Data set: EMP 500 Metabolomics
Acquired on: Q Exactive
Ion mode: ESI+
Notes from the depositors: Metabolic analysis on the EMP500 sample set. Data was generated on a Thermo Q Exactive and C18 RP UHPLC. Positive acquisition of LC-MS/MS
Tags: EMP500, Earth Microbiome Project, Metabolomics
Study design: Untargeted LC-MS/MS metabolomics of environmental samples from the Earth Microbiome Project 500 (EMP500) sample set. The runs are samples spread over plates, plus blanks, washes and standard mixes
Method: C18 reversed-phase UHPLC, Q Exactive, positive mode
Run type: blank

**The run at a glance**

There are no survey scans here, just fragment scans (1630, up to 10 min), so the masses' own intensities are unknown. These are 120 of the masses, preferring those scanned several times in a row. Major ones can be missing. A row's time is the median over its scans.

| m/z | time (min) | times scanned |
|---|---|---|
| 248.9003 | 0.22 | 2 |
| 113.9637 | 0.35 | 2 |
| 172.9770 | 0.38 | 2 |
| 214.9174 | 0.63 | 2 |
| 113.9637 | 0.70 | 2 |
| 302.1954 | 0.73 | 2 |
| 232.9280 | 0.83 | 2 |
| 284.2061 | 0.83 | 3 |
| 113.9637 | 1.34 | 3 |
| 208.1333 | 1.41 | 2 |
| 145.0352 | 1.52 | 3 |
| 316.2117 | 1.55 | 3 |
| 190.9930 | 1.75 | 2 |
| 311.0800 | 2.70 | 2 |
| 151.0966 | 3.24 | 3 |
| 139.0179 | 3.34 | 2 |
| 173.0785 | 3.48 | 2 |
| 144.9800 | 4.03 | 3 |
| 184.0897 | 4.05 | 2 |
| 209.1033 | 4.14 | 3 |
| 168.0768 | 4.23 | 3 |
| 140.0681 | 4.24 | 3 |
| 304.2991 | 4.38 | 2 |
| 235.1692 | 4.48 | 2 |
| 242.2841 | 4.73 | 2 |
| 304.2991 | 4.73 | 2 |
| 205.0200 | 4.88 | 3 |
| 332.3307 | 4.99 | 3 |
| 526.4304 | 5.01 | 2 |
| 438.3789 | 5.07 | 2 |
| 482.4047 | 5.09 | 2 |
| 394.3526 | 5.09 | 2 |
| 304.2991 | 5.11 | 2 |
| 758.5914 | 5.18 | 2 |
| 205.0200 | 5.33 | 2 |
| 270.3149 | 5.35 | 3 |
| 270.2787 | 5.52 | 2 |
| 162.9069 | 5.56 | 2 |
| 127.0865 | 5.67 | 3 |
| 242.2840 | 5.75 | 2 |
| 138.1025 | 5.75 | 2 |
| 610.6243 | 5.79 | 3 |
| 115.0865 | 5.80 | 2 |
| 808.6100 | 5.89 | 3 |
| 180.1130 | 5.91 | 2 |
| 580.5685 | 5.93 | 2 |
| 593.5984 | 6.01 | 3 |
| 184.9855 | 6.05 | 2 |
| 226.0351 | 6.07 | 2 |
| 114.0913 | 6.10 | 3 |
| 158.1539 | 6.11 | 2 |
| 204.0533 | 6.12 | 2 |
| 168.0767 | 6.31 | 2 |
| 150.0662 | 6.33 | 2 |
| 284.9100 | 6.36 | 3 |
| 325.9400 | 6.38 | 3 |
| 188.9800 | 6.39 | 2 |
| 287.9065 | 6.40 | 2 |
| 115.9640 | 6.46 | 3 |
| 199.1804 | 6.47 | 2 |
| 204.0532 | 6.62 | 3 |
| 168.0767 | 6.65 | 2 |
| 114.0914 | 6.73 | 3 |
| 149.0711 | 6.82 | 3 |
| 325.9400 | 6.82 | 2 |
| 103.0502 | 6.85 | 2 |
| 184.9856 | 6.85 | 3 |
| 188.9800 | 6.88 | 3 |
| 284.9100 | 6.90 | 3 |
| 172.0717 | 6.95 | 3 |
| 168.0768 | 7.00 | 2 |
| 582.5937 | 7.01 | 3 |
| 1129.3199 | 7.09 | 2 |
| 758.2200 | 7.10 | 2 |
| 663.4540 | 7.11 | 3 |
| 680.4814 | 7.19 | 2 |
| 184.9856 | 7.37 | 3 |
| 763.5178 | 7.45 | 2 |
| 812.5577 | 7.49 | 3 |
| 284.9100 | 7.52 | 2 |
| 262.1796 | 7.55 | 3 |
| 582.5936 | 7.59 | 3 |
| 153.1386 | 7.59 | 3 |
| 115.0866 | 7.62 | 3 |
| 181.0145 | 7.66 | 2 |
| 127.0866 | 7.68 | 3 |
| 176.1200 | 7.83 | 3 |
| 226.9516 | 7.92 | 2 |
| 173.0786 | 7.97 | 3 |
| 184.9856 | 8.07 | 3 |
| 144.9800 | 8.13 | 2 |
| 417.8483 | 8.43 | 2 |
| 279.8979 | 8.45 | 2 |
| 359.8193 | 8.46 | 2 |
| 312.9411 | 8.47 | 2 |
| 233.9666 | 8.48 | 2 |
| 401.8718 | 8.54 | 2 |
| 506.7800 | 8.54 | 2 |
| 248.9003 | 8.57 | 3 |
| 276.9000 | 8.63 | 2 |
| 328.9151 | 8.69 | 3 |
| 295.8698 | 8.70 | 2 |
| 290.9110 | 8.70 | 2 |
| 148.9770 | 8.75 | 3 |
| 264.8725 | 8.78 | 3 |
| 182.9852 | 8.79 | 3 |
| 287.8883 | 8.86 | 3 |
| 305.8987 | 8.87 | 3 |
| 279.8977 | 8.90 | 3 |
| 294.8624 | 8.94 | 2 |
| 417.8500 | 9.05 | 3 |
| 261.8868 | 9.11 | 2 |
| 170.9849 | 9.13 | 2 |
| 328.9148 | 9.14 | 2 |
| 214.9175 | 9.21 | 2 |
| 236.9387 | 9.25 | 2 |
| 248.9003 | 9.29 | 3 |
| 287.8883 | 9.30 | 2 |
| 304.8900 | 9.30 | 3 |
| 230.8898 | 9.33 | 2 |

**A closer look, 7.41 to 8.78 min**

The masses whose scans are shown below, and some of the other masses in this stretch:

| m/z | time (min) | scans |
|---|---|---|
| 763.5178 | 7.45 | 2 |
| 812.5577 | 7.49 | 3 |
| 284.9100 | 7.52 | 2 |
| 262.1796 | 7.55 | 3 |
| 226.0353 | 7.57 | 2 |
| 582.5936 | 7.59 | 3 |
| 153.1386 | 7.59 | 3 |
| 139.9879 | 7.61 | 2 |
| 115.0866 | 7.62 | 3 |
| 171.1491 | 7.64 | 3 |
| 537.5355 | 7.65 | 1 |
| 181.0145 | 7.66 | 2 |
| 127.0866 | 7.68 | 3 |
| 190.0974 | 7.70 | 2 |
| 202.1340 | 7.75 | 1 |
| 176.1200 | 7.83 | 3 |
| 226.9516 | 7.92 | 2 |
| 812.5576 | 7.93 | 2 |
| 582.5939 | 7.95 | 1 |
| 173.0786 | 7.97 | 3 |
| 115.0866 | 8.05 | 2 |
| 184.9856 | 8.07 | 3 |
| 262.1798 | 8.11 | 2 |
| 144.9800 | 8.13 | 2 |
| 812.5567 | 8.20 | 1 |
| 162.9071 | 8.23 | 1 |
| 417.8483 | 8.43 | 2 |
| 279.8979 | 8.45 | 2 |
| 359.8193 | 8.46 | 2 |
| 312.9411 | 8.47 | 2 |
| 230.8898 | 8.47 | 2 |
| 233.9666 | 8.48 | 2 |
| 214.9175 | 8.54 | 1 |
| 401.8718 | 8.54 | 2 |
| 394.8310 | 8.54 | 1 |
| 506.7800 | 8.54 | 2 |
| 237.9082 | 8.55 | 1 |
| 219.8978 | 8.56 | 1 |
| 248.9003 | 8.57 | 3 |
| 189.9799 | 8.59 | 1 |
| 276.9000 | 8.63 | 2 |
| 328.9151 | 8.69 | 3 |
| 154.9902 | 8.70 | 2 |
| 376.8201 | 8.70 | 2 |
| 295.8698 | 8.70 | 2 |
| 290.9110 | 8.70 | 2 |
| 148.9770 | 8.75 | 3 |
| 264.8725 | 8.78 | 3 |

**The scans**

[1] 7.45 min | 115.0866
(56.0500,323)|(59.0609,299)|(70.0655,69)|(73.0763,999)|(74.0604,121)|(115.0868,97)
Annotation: Ion C5H11N2O+, likely [M+H]+ of C5H10N2O; structure open.
Ranked candidates for C5H10N2O [M+H]+: N-(1-aminopropylidene)acetamide, CCC(N)=NC(C)=O (0.10); N-ethanimidoyl-N-methylacetamide, CC(=N)N(C)C(C)=O (0.05); not listed (0.85)
Peaks: 56.0500 C3H6N+ loss of C2H5NO; 59.0609 C2H7N2+ loss of C3H4O; 70.0655 C4H8N+ loss of CH3NO; 73.0763 C3H9N2+ loss of C2H2O; 74.0604 C3H8NO+ loss of C2H3N; 115.0868 precursor

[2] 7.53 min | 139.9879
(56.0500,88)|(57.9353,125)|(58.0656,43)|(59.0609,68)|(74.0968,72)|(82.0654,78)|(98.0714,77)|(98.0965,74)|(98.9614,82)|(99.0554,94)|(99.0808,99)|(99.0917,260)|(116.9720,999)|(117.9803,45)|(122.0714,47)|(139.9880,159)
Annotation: Probably not a sample metabolite as such: nickel adduct ion, NiC4H6N2+.

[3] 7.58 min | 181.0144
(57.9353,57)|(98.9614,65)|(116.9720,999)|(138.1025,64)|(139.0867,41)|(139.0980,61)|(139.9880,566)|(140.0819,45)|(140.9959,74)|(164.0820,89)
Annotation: Probably not a sample metabolite as such: nickel adduct ion, NiC6H9N3+.

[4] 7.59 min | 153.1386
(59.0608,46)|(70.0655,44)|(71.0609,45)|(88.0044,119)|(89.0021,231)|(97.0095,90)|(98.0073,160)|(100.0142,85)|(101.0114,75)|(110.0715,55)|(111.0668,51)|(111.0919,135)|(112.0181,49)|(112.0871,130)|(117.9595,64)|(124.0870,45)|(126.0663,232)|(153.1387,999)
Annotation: Ion formula probably C9H17N2+. A better scan would help confirm this.

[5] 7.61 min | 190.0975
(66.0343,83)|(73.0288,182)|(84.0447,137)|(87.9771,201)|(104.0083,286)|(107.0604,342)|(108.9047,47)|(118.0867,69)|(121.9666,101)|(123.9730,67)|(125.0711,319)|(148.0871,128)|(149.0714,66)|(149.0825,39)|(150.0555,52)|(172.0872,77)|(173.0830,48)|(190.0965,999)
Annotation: Ion formula probably C10H12N3O+.
Ranked candidates for C10H11N3O [M+H]+: Cc1cc(C)n2c(=O)cc(C)nc2n1 (in silico) (0.11); not listed (0.89)
Peaks: 66.0343 C4H4N+ loss of C6H8N2O; 84.0447 C4H6NO+ loss of C6H6N2; 107.0604 C6H7N2+ loss of C4H5NO; 125.0711 C6H9N2O+ loss of C4H3N; 148.0871 C8H10N3+ loss of C2H2O; 149.0714 C8H9N2O+ loss of C2H3N; 172.0872 C10H10N3+ loss of H2O; 190.0965 precursor

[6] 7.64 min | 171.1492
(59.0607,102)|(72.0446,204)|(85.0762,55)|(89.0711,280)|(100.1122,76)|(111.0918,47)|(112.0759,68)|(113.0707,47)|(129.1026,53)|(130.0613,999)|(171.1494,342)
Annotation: Ion C9H19N2O+, likely [M+H]+ of C9H18N2O; structure open. Much of the strong signal is not assigned to this ion.

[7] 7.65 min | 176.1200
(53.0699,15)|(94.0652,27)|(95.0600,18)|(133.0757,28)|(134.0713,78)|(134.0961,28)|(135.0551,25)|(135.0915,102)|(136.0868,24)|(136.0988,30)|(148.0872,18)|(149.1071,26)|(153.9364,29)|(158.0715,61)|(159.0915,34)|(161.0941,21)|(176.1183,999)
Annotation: Ion formula probably C10H14N3+.
Peaks: 94.0652 C6H8N+ loss of C4H6N2; 95.0600 C5H7N2+ loss of C5H7N; 133.0757 C8H9N2+ loss of C2H5N; 134.0713 C7H8N3+ loss of C3H6; 134.0961 C9H12N+ loss of CH2N2; 135.0915 C8H11N2+ loss of C2H3N; 136.0868 C7H10N3+ loss of C3H4; 136.0988 C8H12N2+•; 148.0872 C8H10N3+ loss of C2H4; 149.1071 C9H13N2+ loss of HCN; 159.0915 C10H11N2+ loss of NH3; 161.0941 C9H11N3+•; 176.1183 precursor

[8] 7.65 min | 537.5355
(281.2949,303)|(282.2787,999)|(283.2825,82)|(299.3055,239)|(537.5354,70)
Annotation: [M+H]+ of C34H68N2O2; a weak lead is N-[2-(hexadecanoylamino)ethyl]hexadecanamide, CCCCCCCCCCCCCCCC(=O)NCCNC(=O)CCCCCCCCCCCCCCC or something close to it. Class: Fatty Acyls.
Peaks: 281.2949 C18H37N2+; 282.2787 C18H36NO+; 299.3055 C18H39N2O+; 537.5354 precursor

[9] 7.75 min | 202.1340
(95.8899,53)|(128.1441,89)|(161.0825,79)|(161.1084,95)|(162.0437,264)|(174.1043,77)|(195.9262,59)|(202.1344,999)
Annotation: Ion formula probably C12H16N3+. A better scan would help confirm this.

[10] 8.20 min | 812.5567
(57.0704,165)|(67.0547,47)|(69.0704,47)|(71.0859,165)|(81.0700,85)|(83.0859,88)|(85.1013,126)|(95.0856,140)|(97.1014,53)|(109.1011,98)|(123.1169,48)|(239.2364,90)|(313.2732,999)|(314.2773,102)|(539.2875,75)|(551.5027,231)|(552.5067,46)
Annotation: The fragments point to sulfoquinovosyldiacylglycerol: SQDG 16:0_16:0, C41H78O12S, [M+NH4]+.
Peaks: 57.0704 C4H9+; 67.0547 C5H7+; 69.0704 C5H9+; 71.0859 C5H11+; 81.0700 C6H9+; 83.0859 C6H11+; 85.1013 C6H13+; 95.0856 C7H11+; 97.1014 C7H13+; 109.1011 C8H13+; 123.1169 C9H15+; 239.2364 C16H31O+; 313.2732 C19H37O3+; 539.2875 C25H47O10S+; 551.5027 C35H67O4+

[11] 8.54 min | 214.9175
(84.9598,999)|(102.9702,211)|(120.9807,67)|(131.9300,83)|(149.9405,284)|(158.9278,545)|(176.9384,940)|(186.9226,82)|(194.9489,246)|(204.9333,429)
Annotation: Likely inorganic or metal-containing ion.

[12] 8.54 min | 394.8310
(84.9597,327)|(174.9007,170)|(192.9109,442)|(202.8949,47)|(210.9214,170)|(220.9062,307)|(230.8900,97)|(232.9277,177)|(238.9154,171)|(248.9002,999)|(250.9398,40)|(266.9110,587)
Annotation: Likely inorganic or metal-containing ion.

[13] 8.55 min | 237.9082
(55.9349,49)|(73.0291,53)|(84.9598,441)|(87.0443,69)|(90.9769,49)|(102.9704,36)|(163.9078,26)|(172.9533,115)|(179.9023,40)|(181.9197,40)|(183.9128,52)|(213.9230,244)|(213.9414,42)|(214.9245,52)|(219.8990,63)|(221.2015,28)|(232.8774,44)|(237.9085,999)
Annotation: Likely inorganic or metal-containing ion.

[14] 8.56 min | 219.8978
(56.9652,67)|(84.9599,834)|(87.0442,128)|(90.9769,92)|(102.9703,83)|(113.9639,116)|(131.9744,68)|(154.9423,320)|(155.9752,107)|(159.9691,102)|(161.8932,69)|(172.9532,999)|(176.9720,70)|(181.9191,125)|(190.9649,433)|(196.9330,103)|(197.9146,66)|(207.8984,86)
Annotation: Likely inorganic or metal-containing ion.

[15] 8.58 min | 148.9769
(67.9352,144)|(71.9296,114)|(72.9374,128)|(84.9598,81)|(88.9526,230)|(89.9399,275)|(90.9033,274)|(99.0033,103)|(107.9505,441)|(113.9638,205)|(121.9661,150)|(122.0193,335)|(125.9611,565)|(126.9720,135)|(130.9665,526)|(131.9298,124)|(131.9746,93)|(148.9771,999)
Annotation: Likely inorganic or metal-containing ion.

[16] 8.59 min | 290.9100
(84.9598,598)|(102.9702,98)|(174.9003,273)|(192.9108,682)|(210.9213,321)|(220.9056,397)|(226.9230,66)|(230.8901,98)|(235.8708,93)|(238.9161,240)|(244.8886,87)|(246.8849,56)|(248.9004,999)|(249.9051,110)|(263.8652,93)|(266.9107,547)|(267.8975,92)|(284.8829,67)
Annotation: Likely inorganic or metal-containing ion.

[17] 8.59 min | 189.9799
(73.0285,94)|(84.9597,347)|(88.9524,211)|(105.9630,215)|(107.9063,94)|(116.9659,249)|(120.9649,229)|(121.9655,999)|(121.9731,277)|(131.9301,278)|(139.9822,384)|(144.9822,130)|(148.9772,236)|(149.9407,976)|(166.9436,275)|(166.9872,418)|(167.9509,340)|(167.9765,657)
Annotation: Likely inorganic or metal-containing ion.

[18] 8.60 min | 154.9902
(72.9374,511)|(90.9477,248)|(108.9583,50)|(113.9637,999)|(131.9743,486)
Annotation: Likely inorganic or metal-containing ion.

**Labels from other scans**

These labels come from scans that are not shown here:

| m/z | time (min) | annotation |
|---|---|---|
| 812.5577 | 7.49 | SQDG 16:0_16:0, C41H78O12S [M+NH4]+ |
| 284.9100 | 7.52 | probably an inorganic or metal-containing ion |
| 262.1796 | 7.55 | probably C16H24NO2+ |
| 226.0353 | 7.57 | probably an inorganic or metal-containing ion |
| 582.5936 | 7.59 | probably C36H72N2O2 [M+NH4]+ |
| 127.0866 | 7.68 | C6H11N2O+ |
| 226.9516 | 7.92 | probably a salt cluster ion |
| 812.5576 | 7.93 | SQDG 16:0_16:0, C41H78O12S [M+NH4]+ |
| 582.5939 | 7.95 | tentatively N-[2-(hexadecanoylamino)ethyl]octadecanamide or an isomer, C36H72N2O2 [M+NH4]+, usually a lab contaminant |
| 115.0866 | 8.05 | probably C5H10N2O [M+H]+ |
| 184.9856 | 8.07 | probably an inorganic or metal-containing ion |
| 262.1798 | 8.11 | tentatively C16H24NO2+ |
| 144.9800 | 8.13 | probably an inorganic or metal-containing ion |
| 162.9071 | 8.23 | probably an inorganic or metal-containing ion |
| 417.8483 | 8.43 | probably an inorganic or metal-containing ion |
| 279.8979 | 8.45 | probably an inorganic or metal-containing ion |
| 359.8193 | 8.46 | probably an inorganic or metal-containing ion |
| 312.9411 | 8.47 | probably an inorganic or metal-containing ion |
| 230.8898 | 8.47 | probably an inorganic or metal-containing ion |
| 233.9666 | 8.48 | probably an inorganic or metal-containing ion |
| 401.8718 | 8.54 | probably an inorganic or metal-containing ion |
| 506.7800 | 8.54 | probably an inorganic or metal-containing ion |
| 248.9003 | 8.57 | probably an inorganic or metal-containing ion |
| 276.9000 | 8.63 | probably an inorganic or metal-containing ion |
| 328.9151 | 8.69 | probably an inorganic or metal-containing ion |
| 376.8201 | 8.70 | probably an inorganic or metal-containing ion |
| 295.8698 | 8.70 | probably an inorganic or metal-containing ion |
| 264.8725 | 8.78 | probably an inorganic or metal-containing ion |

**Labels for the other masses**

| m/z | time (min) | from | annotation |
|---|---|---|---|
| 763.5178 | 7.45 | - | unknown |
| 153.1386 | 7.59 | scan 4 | tentatively C9H17N2+ |
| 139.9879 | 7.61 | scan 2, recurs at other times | probably a nickel adduct ion (perhaps background, or a peak's tail) |
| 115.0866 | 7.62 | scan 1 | probably C5H10N2O [M+H]+ |
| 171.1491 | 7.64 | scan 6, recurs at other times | probably C9H18N2O [M+H]+ (the spectrum may be mixed) (perhaps background, or a peak's tail) |
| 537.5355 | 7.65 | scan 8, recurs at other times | tentatively N-[2-(hexadecanoylamino)ethyl]hexadecanamide or an isomer, C34H68N2O2 [M+H]+, usually a lab contaminant (perhaps background, or a peak's tail) |
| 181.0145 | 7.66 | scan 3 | probably a nickel adduct ion |
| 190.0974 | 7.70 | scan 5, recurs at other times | tentatively C10H12N3O+ (perhaps background, or a peak's tail) |
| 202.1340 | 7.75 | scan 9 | tentatively C12H16N3+ |
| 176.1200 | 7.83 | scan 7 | tentatively C10H14N3+ |
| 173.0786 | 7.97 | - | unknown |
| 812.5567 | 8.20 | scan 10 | SQDG 16:0_16:0, C41H78O12S [M+NH4]+ |
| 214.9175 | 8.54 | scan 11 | probably an inorganic or metal-containing ion |
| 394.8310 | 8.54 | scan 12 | probably an inorganic or metal-containing ion |
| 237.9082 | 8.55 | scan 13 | probably an inorganic or metal-containing ion |
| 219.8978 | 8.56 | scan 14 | probably an inorganic or metal-containing ion |
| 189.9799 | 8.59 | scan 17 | probably an inorganic or metal-containing ion |
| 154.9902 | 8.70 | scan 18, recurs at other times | probably an inorganic or metal-containing ion (perhaps background, or a peak's tail) |
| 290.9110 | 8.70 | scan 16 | probably an inorganic or metal-containing ion |
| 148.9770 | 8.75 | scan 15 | probably an inorganic or metal-containing ion |